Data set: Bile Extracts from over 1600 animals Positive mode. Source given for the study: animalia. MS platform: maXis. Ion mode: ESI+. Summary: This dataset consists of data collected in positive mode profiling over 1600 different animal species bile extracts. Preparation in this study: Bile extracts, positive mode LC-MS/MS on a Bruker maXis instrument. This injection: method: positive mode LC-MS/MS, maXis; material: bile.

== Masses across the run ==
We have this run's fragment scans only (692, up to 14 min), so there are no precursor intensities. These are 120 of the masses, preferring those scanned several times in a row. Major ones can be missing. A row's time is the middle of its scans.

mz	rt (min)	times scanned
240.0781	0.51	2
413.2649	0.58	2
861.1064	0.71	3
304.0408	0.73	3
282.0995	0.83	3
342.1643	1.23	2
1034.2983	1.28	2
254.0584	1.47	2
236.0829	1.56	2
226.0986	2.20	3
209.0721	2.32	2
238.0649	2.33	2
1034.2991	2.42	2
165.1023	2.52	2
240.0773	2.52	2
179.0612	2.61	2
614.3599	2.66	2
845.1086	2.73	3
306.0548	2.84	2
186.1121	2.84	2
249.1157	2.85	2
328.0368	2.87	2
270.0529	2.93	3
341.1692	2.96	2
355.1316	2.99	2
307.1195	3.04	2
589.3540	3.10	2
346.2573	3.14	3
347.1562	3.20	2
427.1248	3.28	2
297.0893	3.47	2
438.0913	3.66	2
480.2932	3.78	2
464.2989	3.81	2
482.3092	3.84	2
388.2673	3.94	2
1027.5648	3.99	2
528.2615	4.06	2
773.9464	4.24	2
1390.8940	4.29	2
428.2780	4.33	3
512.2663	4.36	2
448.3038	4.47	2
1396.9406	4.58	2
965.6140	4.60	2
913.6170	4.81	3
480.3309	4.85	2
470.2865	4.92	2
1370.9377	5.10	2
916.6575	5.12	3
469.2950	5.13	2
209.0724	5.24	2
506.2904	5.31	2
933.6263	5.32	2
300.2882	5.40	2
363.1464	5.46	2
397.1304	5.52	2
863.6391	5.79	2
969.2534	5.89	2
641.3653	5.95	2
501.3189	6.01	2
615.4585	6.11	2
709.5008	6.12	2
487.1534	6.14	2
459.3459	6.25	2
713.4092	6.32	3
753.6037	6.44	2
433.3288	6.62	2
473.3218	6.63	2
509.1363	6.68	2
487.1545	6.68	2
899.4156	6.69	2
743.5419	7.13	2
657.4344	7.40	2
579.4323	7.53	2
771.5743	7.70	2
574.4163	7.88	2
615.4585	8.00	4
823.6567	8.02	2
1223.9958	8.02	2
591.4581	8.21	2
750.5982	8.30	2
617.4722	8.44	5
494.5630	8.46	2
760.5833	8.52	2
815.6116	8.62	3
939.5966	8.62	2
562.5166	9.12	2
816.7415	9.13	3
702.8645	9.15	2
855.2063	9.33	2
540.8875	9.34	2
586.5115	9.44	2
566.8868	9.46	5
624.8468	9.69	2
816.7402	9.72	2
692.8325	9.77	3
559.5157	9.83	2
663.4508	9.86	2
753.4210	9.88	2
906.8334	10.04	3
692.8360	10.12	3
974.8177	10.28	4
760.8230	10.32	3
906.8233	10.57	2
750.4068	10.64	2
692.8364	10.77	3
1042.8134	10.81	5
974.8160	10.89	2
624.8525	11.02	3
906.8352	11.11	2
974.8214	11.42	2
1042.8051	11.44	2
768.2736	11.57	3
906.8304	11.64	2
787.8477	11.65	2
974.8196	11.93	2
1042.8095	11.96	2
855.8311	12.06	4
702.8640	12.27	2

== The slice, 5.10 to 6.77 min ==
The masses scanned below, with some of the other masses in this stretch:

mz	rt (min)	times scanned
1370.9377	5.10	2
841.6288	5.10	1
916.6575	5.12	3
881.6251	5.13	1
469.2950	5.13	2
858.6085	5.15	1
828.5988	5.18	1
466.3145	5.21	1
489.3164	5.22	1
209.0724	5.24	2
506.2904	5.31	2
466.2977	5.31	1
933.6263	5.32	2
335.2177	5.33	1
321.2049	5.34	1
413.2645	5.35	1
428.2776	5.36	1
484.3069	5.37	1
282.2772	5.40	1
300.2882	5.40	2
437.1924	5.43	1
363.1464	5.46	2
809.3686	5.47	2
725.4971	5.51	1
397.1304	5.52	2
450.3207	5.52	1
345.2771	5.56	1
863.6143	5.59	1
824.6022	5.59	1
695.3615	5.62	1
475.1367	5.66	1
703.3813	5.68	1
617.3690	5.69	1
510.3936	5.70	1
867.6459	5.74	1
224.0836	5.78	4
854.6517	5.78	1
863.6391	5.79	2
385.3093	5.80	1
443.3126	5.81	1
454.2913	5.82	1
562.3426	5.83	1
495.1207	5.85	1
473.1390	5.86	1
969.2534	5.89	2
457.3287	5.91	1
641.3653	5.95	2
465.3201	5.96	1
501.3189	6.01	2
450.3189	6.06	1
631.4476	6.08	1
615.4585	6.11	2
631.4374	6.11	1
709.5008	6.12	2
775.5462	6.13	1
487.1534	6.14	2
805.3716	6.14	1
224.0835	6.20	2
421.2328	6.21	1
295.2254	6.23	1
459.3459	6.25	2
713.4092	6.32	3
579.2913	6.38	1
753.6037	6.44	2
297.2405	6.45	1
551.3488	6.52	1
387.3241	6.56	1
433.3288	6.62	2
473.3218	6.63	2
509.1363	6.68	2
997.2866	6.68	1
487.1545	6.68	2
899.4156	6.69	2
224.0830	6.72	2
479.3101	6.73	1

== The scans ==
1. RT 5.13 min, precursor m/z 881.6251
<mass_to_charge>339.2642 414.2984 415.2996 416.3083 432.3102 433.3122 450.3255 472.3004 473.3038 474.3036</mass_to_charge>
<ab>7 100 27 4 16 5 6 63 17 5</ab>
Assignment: Tentatively CC(CCC(=O)NCC(=O)OC1CCC2(C)C(C1)CC(O)C1C2CCC2(C)C(C(C)CCC(=O)NCC(=O)O)CCC12)C1CCC2C3C(O)CC4CC(O)CCC4(C)C3CCC12C or a related isomer (C52H84N2O9, [M+H]+). Class: Steroids and steroid derivatives.
Peak assignments: m/z 414.2984 C26H40NO3+; m/z 432.3102 C26H42NO4+
Possible structures for C52H84N2O9 [M+H]+ (probability): CC(CCC(=O)NCC(=O)OC1CCC2(C)C(C1)CC(O)C1C2CCC2(C)C(C(C)CCC(=O)NCC(=O)O)CCC12)C1CCC2C3C(O)CC4CC(O)CCC4(C)C3CCC12C: 0.34; CC(CCC(=O)NCC(=O)O)C1CCC2C3C(O)CC4CC(OC(=O)CNC(=O)CCC(C)C5CCC6C7CCC8CC(O)CCC8(C)C7CC(O)C56C)CCC4(C)C3CCC12C: 0.10; CC(CCC(=O)NCC(=O)OC1CCC2(C)C(CCC3C2CC(O)C2(C)C(C(C)CCC(=O)NCC(=O)O)CCC32)C1)C1CCC2C3CCC4CC(O)CCC4(C)C3CC(O)C12C: 0.03; none of these: 0.53

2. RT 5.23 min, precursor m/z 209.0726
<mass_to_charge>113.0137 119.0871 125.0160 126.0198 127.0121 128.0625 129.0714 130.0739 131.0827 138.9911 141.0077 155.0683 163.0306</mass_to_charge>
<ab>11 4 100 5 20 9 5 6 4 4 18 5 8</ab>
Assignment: Tentative composition C12H14ClO+. This spectrum alone may not be enough to confirm it.
Peak assignments: m/z 113.0137 C6H6Cl+; m/z 125.0160 C7H6Cl+; m/z 163.0306 C10H8Cl+
Possible structures for C12H13ClO [M+H]+ (probability): (2-chlorophenyl)-cyclopentylmethanone, O=C(c1ccccc1Cl)C1CCCC1: 0.13; (4-chlorophenyl)-cyclopentylmethanone, O=C(c1ccc(Cl)cc1)C1CCCC1: 0.05; none of these: 0.82

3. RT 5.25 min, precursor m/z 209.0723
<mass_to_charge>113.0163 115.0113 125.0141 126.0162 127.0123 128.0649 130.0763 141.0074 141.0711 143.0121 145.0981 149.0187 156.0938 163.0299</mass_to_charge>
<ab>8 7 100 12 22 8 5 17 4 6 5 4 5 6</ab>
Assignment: Tentative composition C12H14ClO+. This spectrum alone may not be enough to confirm it.
Peak assignments: m/z 113.0163 C6H6Cl+; m/z 125.0141 C7H6Cl+; m/z 141.0711 C11H9+; m/z 163.0299 C10H8Cl+
Possible structures for C12H13ClO [M+H]+ (probability): (2-chlorophenyl)-cyclopentylmethanone, O=C(c1ccccc1Cl)C1CCCC1: 0.11; (4-chlorophenyl)-cyclopentylmethanone, O=C(c1ccc(Cl)cc1)C1CCCC1: 0.04; none of these: 0.85

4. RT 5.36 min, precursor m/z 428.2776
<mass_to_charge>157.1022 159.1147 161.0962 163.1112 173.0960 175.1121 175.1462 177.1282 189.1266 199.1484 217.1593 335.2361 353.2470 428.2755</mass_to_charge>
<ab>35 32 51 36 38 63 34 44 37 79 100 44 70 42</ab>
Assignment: The ion is C26H38NO4+. Class: Steroids and steroid derivatives.
Peak assignments: m/z 157.1022 C12H13+; m/z 159.1147 C12H15+; m/z 161.0962 C11H13O+; m/z 163.1112 C11H15O+; m/z 173.0960 C12H13O+; m/z 175.1121 C12H15O+; m/z 175.1462 C13H19+; m/z 177.1282 C12H17O+; m/z 189.1266 C13H17O+; m/z 199.1484 C15H19+; m/z 217.1593 C15H21O+; m/z 335.2361 C24H31O+; m/z 353.2470 C24H33O2+; m/z 428.2755 C26H38NO4+ (precursor)
Possible structures (probability): CC(CCC(=O)NCC(=O)O)C1CCC2C3C=CC4=CC(=O)CCC4(C)C3CCC12C as [M+H]+ (in silico): 0.09; CC(CCC(=O)NCC(=O)O)C1CCC2C3C(O)C(O)C4CC(=O)CCC4(C)C3CCC12C as [M+H-2H2O]+ (in silico): 0.03; none of these: 0.88

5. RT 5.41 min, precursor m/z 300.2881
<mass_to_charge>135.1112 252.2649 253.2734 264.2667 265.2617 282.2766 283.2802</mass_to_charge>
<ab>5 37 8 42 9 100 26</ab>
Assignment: C18H38NO2+; most likely C18H37NO2 as [M+H]+. No structure assigned. A better scan would help confirm this.
Peak assignments: m/z 264.2667 C18H34N+; m/z 282.2766 C18H36NO+

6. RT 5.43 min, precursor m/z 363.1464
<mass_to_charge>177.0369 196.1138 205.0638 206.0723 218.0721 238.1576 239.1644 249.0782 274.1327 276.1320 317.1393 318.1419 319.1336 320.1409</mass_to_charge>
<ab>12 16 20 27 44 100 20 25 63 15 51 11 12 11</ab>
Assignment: Formula candidates: C17H23N4O3S+ 0.21. Precursor loses HNCO to 320.1409, CH2O2 to 317.1393.

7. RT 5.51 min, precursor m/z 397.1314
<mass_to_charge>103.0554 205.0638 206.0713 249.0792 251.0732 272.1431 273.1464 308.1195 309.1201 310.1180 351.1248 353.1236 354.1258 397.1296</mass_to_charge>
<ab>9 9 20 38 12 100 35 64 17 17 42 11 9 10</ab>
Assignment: Precursor loses CH2O2 to 351.1248, C6H10O4 to 251.0732.

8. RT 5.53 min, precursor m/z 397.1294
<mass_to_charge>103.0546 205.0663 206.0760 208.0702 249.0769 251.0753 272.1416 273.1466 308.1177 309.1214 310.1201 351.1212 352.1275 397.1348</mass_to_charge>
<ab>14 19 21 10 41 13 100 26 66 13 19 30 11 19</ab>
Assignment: Precursor loses CH2O2 to 351.1212.

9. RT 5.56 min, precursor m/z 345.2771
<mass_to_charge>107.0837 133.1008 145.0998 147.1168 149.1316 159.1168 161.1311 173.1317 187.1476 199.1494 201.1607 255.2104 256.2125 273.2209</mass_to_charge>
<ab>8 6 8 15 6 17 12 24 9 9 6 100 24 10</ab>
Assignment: The ion is C23H37O2+. Class: Steroids and steroid derivatives.
Peak assignments: m/z 107.0837 C8H11+; m/z 133.1008 C10H13+; m/z 145.0998 C11H13+; m/z 147.1168 C11H15+; m/z 149.1316 C11H17+; m/z 159.1168 C12H15+; m/z 161.1311 C12H17+; m/z 173.1317 C13H17+; m/z 187.1476 C14H19+; m/z 199.1494 C15H19+; m/z 255.2104 C19H27+; m/z 273.2209 C19H29O+
Possible structures for C23H36O2 [M+H]+ (probability): CC(=O)C(C)C1CCC2C3CC=C4CC(O)CCC4(C)C3CCC12C: 0.19; none of these: 0.81

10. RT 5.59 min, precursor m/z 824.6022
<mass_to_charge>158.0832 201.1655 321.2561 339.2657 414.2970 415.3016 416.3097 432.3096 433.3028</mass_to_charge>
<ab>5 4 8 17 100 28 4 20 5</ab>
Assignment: The ion is C50H82NO8+. Class: Steroids and steroid derivatives.
Peak assignments: m/z 201.1655 C15H21+; m/z 321.2561 C24H33+; m/z 339.2657 C24H35O+; m/z 414.2970 C26H40NO3+; m/z 432.3096 C26H42NO4+

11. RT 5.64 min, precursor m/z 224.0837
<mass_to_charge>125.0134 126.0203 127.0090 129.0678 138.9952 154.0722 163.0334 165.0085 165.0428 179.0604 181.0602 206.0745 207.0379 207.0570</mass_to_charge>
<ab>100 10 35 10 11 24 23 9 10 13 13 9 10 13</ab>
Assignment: Precursor loses NH3 to 207.0570, CH3NO to 179.0604.

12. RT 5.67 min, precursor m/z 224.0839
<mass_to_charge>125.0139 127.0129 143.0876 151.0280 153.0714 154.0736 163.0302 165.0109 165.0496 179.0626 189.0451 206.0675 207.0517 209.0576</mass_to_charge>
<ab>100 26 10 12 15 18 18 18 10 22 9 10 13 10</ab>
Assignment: Formula candidates: C12H15ClNO+ 0.17. Precursor loses CH3NO to 179.0626, C3H9N to 165.0109.

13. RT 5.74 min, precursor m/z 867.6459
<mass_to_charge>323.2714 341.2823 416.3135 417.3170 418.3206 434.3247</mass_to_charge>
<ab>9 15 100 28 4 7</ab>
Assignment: The ion is C52H87N2O8+. Class: Steroids and steroid derivatives.
Peak assignments: m/z 416.3135 C26H42NO3+; m/z 434.3247 C26H44NO4+

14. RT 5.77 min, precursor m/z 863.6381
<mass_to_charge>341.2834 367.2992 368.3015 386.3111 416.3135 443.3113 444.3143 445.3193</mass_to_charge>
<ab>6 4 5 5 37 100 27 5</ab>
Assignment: The ion is C52H88NaO8+. Class: Steroids and steroid derivatives.

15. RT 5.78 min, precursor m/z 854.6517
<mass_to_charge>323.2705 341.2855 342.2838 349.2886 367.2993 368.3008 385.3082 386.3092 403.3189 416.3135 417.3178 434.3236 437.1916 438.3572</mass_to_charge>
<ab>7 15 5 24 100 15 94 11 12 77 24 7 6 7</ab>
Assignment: Tentative composition C52H88NO8+. This ion alone may not settle the call.
Peak assignments: m/z 323.2705 C24H35+; m/z 341.2855 C24H37O+; m/z 349.2886 C26H37+; m/z 367.2993 C26H39O+; m/z 385.3082 C26H41O2+; m/z 403.3189 C26H43O3+; m/z 416.3135 C26H42NO3+; m/z 434.3236 C26H44NO4+; m/z 438.3572 C26H48NO4+

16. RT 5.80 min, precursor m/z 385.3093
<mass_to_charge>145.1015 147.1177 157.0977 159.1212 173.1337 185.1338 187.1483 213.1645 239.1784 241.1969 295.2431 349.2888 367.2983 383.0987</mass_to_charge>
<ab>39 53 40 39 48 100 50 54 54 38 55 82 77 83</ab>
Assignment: The ion is C26H41O2+. Class: Steroids and steroid derivatives.
Peak assignments: m/z 145.1015 C11H13+; m/z 147.1177 C11H15+; m/z 173.1337 C13H17+; m/z 185.1338 C14H17+; m/z 187.1483 C14H19+; m/z 213.1645 C16H21+; m/z 239.1784 C18H23+; m/z 241.1969 C18H25+; m/z 295.2431 C22H31+; m/z 349.2888 C26H37+; m/z 367.2983 C26H39O+

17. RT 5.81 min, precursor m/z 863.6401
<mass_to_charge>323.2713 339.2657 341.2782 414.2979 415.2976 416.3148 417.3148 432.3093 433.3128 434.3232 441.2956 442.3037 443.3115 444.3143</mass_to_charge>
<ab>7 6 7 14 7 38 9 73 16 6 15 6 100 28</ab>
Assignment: The ion is C52H88NaO8+. A better scan would help confirm this.
Peak assignments: m/z 341.2782 C22H38NaO+

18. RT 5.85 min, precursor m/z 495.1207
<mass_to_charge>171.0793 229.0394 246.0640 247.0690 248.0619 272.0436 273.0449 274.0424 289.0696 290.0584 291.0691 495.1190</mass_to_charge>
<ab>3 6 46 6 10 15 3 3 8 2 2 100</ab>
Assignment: Formula candidates: C21H23N2O12+ 0.10.

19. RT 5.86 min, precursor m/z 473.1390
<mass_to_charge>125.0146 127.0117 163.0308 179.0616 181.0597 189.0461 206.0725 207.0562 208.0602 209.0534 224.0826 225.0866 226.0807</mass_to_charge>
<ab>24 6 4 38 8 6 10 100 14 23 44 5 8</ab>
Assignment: Not annotated.

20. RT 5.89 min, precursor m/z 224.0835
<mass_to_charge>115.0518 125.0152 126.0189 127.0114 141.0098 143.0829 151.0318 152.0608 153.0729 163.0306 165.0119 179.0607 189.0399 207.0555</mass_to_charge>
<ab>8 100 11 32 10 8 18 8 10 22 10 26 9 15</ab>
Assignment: Tentative composition C12H15ClNO+. Class: Benzene and substituted derivatives. A better scan would help confirm this.
Peak assignments: m/z 125.0152 C7H6Cl+; m/z 141.0098 C7H6ClO+; m/z 151.0318 C9H8Cl+; m/z 163.0306 C10H8Cl+; m/z 179.0607 C11H12Cl+; m/z 207.0555 C12H12ClO+

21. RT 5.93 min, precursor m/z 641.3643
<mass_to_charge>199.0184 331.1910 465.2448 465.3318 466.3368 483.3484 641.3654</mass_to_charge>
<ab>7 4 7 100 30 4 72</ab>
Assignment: C35H54NaO9+; most likely C35H54O9 as [M+Na]+. No structure assigned.
Peak assignments: m/z 331.1910 C20H27O4+; m/z 465.3318 C29H46NaO3+; m/z 641.3654 C35H54NaO9+ (precursor)
Possible structures for C35H54O9 [M+Na]+ (probability): CC1(C)CCC2C(=O)CC3(C)C(=CCC4C5(C)CCC(OC6OC(C(=O)O)C(O)C(O)C6O)C(C)(CO)C5CCC43C)C2C1: 0.46; none of these: 0.54

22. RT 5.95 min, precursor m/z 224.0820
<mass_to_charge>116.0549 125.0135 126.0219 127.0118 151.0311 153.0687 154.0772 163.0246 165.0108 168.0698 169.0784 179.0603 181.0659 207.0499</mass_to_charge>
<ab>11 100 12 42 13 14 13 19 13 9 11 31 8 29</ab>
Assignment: Tentative composition C12H15ClNO+. Class: Benzene and substituted derivatives.
Peak assignments: m/z 125.0135 C7H6Cl+; m/z 151.0311 C9H8Cl+; m/z 165.0108 C9H6ClO+; m/z 169.0784 C10H14Cl+; m/z 179.0603 C11H12Cl+

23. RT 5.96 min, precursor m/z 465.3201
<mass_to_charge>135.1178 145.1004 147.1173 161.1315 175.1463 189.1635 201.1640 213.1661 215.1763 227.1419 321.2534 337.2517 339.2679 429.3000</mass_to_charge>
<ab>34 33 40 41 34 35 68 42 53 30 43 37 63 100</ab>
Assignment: Tentative composition C27H45O6+. Class: Steroids and steroid derivatives.
Peak assignments: m/z 135.1178 C10H15+; m/z 145.1004 C11H13+; m/z 147.1173 C11H15+; m/z 161.1315 C12H17+; m/z 175.1463 C13H19+; m/z 189.1635 C14H21+; m/z 201.1640 C15H21+; m/z 227.1419 C16H19O+; m/z 321.2534 C24H33+; m/z 337.2517 C24H33O+; m/z 339.2679 C24H35O+; m/z 429.3000 C27H41O4+

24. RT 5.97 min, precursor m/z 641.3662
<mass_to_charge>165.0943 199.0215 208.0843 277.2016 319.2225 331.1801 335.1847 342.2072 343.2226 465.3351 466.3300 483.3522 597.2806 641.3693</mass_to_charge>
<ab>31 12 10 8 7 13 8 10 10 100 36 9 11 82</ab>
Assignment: C35H54NaO9+; most likely C35H54O9 as [M+Na]+. No structure assigned. A better scan would help confirm this.
Peak assignments: m/z 277.2016 C14H29O5+; m/z 641.3693 C35H54NaO9+ (precursor)
Possible structures for C35H54O9 [M+Na]+ (probability): CC1(C)CCC2C(=O)CC3(C)C(=CCC4C5(C)CCC(OC6OC(C(=O)O)C(O)C(O)C6O)C(C)(CO)C5CCC43C)C2C1: 0.17; CC1(C)CCC2(O)C(=O)CC3(C)C(=CCC4C5(C)CCC(OC6OC(C(=O)O)C(O)C(O)C6O)C(C)(C)C5CCC43C)C2C1: 0.11; none of these: 0.72

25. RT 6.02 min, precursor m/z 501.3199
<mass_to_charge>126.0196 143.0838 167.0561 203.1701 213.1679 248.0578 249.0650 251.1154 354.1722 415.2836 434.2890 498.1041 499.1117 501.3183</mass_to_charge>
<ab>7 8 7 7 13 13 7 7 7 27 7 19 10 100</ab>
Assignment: Unknown.

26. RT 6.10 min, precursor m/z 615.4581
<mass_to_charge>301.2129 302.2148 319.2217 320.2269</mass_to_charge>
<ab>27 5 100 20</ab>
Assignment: The ion is C36H64NaO6+. Class: Fatty Acyls.
Peak assignments: m/z 319.2217 C18H32NaO3+

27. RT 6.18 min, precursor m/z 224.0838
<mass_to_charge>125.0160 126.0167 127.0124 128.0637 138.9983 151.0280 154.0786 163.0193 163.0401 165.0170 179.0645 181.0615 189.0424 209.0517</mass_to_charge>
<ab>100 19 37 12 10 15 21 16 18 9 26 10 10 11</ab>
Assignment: [M+H]+ of C12H14ClNO; best candidate, uncertain: Norketamine, NC1(c2ccccc2Cl)CCCCC1=O. Some main peaks are unassigned, so the spectrum may be mixed.

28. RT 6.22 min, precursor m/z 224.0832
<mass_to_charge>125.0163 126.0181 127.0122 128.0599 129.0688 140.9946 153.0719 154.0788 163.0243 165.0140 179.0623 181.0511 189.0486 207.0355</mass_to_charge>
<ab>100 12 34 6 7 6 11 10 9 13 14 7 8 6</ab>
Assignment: The ion is C12H15ClNO+. Class: Benzene and substituted derivatives. A better scan would help confirm this.
Peak assignments: m/z 125.0163 C7H6Cl+; m/z 129.0688 C10H9+; m/z 179.0623 C11H12Cl+

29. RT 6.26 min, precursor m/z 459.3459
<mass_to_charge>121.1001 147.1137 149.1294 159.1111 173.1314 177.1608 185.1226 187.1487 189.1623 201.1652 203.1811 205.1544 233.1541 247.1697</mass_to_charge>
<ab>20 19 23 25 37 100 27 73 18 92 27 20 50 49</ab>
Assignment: C29H47O4+; most likely C29H46O4 as [M+H]+. No structure assigned. Class: Prenol lipids.
Peak assignments: m/z 121.1001 C9H13+; m/z 173.1314 C13H17+; m/z 187.1487 C14H19+; m/z 189.1623 C14H21+; m/z 201.1652 C15H21+; m/z 203.1811 C15H23+; m/z 233.1541 C15H21O2+; m/z 247.1697 C16H23O2+

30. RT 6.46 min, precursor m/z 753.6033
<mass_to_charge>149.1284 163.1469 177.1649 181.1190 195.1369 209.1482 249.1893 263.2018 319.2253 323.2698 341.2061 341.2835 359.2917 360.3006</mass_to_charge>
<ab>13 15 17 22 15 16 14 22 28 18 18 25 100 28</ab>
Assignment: The ion is C48H81O6+.
Peak assignments: m/z 163.1469 C12H19+; m/z 177.1649 C13H21+; m/z 195.1369 C12H19O2+; m/z 263.2018 C17H27O2+; m/z 319.2253 C20H31O3+; m/z 323.2698 C24H35+; m/z 341.2835 C24H37O+; m/z 359.2917 C24H39O2+

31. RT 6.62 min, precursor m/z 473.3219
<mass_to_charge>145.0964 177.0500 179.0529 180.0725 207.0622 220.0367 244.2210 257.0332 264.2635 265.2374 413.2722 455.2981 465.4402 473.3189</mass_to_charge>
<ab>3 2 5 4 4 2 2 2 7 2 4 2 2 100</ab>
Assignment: Tentative composition C27H46NaO5+. A better scan would help confirm this.

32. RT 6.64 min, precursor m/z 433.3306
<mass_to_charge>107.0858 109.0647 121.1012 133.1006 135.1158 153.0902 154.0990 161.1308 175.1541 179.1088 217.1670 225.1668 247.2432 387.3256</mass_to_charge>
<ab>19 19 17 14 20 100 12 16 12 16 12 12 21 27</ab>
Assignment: Tentative composition C27H45O4+.
Peak assignments: m/z 107.0858 C8H11+; m/z 109.0647 C7H9O+; m/z 121.1012 C9H13+; m/z 133.1006 C10H13+; m/z 135.1158 C10H15+; m/z 153.0902 C9H13O2+; m/z 161.1308 C12H17+; m/z 247.2432 C18H31+; m/z 387.3256 C26H43O2+
Possible structures for C27H44O4 [M+H]+ (probability): Calcitetrol, C=C1C(=CC=C2CCCC3(C)C2CCC3C(C)CCC(O)C(C)(C)O)CC(O)CC1O: 0.27; none of these: 0.73

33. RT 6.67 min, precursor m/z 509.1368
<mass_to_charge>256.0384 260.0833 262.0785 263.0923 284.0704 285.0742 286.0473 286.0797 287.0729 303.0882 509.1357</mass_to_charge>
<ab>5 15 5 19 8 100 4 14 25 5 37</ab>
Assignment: Formula candidates: C22H25N2O12+ 0.22.

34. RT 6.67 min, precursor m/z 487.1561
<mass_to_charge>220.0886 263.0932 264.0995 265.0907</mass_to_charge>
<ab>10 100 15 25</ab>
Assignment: Formula candidates: C20H27N2O12+ 0.10.

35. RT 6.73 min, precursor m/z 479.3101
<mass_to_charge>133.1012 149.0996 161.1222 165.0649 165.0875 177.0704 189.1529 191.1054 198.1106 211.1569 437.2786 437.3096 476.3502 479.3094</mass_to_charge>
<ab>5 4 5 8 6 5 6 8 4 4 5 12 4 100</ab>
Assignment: The ion is C29H44NaO4+. This ion alone may not settle the call.

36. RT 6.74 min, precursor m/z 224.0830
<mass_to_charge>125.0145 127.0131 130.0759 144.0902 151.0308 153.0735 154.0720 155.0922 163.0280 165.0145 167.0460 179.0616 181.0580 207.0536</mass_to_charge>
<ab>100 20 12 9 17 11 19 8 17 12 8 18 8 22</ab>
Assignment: The ion is C12H15ClNO+. Class: Benzene and substituted derivatives. A better scan would help confirm this.
Peak assignments: m/z 125.0145 C7H6Cl+; m/z 151.0308 C9H8Cl+; m/z 179.0616 C11H12Cl+

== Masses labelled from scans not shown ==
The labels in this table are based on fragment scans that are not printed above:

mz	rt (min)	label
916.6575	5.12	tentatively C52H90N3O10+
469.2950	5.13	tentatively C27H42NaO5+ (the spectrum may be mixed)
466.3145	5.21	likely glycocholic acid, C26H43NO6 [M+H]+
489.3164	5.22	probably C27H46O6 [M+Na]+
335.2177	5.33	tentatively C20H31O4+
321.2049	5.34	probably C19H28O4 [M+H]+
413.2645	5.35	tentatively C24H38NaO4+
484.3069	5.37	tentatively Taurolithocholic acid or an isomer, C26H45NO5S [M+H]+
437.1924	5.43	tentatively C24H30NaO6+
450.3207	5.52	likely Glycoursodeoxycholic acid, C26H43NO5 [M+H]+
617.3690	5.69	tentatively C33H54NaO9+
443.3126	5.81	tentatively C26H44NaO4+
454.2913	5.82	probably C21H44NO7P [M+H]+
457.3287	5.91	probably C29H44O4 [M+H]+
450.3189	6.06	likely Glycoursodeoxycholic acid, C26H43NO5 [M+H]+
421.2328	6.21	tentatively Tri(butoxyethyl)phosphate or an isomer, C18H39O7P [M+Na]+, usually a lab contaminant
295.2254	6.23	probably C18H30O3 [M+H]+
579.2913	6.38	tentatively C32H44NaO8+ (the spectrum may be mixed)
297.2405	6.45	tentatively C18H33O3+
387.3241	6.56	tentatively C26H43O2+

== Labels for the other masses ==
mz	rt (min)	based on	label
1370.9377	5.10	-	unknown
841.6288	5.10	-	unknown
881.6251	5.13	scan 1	tentatively CC(CCC(=O)NCC(=O)OC1CCC2(C)C(C1)CC(O)C1C2CCC2(C)C(C(C)CCC(=O)NCC(=O)O)CCC12)C1CCC2C3C(O)CC4CC(O)CCC4(C)C3CCC12C or an isomer, C52H84N2O9 [M+H]+
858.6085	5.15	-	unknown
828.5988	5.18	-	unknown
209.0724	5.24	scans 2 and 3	tentatively C12H14ClO+
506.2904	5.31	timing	probably [M+Na]+ of the molecule that gives 484.3069 (tentatively Taurolithocholic acid or an isomer)
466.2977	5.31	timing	probably [M+H-H2O]+ of the molecule that gives 484.3069 (tentatively Taurolithocholic acid or an isomer)
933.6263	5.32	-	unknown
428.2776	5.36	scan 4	C26H38NO4+
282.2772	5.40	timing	probably [M+H-H2O]+ of the molecule that gives 300.2882 (C18H37NO2)
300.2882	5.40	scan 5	probably C18H37NO2 [M+H]+
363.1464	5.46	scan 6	unknown
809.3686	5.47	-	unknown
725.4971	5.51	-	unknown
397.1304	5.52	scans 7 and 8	unknown
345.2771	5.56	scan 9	C23H37O2+
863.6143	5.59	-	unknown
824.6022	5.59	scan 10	C50H82NO8+
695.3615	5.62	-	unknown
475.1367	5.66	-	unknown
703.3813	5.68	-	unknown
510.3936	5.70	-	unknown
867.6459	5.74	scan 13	C52H87N2O8+
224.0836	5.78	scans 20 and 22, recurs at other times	tentatively C12H15ClNO+ (perhaps background, or a peak's tail)
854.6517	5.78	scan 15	tentatively C52H88NO8+
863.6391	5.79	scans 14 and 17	C52H88NaO8+
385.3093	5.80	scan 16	C26H41O2+
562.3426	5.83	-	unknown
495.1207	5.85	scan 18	unknown
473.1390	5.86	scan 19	unknown
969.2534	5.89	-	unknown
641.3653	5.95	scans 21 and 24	probably C35H54O9 [M+Na]+
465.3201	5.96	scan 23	tentatively C27H45O6+
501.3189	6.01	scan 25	unknown
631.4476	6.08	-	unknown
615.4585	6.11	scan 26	C36H64NaO6+
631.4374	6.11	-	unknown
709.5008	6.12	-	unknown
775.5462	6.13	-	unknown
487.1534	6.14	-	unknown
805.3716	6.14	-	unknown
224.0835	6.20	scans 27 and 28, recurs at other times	tentatively Norketamine, C12H14ClNO [M+H]+ (the spectrum may be mixed) (perhaps background, or a peak's tail)
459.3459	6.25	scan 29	probably C29H46O4 [M+H]+
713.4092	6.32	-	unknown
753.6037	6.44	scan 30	C48H81O6+
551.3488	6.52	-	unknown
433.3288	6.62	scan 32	tentatively C27H45O4+
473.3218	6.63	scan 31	tentatively C27H46NaO5+
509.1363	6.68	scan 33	unknown
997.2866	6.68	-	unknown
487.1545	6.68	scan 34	unknown
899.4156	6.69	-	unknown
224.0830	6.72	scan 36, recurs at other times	probably C12H15ClNO+ (perhaps background, or a peak's tail)
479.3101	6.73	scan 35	probably C29H44NaO4+

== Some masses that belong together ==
- At 5.37 min, 3 masses probably come from one molecule, tentatively Taurolithocholic acid or an isomer (C26H45NO5S): 484.3069 [M+H]+, 506.2904 [M+Na]+ and 466.2977 [M+H-H2O]+.
- At 5.40 min, 2 masses probably come from one molecule, C18H37NO2: 300.2882 [M+H]+ and 282.2772 [M+H-H2O]+.